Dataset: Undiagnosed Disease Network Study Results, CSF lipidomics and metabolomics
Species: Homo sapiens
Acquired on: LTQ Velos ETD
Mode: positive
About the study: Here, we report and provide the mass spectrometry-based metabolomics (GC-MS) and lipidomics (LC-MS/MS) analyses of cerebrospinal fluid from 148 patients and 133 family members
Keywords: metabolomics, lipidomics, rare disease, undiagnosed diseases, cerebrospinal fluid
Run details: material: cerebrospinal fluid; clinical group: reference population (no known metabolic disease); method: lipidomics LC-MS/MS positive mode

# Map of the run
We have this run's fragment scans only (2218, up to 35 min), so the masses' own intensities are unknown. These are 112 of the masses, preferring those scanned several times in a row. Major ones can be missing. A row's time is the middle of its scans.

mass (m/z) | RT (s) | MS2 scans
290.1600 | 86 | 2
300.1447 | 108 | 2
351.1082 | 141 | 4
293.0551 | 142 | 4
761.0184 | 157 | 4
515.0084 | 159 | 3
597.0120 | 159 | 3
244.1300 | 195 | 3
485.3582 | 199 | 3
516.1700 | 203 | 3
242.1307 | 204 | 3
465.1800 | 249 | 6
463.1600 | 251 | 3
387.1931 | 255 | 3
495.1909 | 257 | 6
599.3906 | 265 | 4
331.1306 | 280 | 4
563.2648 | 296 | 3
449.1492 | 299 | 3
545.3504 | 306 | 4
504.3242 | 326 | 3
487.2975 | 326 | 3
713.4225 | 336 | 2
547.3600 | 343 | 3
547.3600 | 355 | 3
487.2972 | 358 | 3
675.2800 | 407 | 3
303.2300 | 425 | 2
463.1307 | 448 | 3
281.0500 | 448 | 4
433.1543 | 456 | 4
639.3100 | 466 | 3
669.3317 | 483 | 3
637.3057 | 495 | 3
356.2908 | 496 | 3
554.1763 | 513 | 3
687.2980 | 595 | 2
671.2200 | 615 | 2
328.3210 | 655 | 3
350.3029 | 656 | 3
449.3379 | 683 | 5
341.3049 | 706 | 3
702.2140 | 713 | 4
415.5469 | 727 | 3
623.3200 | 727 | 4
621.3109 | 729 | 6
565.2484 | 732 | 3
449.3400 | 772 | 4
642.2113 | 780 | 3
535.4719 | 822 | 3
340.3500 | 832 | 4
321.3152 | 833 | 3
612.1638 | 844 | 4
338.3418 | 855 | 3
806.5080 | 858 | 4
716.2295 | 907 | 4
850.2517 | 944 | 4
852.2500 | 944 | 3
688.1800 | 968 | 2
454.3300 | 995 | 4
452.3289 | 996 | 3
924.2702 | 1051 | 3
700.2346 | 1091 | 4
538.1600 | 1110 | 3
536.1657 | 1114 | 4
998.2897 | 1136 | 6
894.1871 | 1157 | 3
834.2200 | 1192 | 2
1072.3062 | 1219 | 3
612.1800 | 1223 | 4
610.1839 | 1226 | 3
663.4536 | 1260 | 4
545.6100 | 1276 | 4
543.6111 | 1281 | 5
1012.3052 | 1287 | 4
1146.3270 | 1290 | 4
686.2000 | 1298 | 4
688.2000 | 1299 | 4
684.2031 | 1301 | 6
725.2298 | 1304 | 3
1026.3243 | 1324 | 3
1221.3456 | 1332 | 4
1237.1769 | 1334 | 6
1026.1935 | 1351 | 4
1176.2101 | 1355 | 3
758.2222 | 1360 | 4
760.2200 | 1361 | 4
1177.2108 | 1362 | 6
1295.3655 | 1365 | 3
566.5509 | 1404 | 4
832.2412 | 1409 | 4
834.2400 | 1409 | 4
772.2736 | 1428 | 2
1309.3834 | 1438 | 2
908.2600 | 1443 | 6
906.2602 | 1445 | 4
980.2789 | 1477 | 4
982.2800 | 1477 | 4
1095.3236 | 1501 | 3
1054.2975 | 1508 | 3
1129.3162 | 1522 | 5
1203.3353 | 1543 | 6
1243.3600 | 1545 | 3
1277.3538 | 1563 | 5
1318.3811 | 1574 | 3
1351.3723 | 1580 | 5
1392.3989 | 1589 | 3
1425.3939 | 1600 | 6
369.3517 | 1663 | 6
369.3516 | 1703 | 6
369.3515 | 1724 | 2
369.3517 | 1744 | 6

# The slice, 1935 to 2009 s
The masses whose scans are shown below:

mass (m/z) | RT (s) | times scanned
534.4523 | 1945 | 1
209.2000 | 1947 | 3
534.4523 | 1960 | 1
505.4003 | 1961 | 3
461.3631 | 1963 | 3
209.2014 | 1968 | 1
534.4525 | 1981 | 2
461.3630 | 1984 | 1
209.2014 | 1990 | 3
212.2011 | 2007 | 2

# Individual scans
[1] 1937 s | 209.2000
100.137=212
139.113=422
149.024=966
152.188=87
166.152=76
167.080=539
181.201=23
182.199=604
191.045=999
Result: Best ion formula, uncertain: C13H25N2+. A better scan would help confirm this. Much of the strong signal is not assigned to this ion.

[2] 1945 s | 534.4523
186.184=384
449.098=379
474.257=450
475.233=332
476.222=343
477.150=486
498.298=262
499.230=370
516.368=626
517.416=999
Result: Best ion formula, uncertain: C33H60NO4+. A better scan would help confirm this.

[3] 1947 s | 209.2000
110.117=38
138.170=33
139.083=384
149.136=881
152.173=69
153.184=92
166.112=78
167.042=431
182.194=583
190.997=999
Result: Best ion formula, uncertain: C13H25N2+. A better scan would help confirm this. Much of the strong signal is not assigned to this ion.

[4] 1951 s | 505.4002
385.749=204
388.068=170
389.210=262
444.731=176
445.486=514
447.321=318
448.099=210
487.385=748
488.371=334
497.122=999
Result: Best ion formula, uncertain: C30H53N2O4+.

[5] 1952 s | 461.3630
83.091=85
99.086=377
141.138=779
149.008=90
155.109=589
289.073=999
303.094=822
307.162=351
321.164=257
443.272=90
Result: Best ion formula, uncertain: C29H49O4+. This ion alone may not settle the call. Much of the strong signal is not assigned to this ion.

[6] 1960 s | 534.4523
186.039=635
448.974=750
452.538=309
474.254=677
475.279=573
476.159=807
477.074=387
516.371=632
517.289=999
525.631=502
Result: Best ion formula, uncertain: C33H60NO4+. A better scan would help confirm this. Much of the strong signal is not assigned to this ion.

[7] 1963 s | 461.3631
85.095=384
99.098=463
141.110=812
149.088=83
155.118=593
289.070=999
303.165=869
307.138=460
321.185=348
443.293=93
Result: Best ion formula, uncertain: C29H49O4+. This ion alone may not settle the call. Much of the strong signal is not assigned to this ion.

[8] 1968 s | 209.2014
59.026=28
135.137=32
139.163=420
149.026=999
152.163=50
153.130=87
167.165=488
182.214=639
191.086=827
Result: The ion is C13H25N2+. A better scan would help confirm this. Much of the strong signal is not assigned to this ion.

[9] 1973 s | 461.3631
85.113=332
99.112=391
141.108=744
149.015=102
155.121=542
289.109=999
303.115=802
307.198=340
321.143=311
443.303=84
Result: Best ion formula, uncertain: C29H49O4+. This ion alone may not settle the call. Much of the strong signal is not assigned to this ion.

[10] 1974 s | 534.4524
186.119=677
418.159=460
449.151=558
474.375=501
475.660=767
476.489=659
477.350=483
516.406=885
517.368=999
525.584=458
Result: Best ion formula, uncertain: C33H60NO4+. A better scan would help confirm this. Much of the strong signal is not assigned to this ion.

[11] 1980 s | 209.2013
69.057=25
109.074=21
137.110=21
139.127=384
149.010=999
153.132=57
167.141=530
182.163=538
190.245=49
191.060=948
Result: The ion is C13H25N2+. A better scan would help confirm this. Much of the strong signal is not assigned to this ion.

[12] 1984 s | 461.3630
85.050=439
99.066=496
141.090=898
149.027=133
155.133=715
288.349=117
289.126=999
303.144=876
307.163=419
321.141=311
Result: Best ion formula, uncertain: C29H49O4+. This ion alone may not settle the call. Much of the strong signal is not assigned to this ion.

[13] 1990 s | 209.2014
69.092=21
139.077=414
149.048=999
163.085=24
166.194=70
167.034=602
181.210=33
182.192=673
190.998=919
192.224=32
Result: Likely siloxane background ion. A better scan would help confirm this.

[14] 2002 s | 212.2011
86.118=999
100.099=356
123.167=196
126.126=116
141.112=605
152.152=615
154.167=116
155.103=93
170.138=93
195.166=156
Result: Best ion formula, uncertain: C13H26NO+. A better scan would help confirm this. Much of the strong signal is not assigned to this ion.

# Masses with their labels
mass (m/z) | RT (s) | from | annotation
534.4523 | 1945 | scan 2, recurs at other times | tentatively C33H60NO4+ (perhaps background, or a peak's tail)
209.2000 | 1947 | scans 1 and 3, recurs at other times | tentatively C13H25N2+ (the spectrum may be mixed) (perhaps background, or a peak's tail)
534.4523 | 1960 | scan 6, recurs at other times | tentatively C33H60NO4+ (the spectrum may be mixed) (perhaps background, or a peak's tail)
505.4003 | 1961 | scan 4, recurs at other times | tentatively C30H53N2O4+ (perhaps background, or a peak's tail)
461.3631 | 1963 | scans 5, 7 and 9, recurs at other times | tentatively C29H49O4+ (the spectrum may be mixed) (perhaps background, or a peak's tail)
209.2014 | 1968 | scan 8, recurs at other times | probably C13H25N2+ (the spectrum may be mixed) (perhaps background, or a peak's tail)
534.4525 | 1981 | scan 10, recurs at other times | tentatively C33H60NO4+ (the spectrum may be mixed) (perhaps background, or a peak's tail)
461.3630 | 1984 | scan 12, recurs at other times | tentatively C29H49O4+ (the spectrum may be mixed) (perhaps background, or a peak's tail)
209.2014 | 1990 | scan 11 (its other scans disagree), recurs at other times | probably C13H25N2+ (the spectrum may be mixed) (perhaps background, or a peak's tail)
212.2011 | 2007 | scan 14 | tentatively C13H26NO+ (the spectrum may be mixed)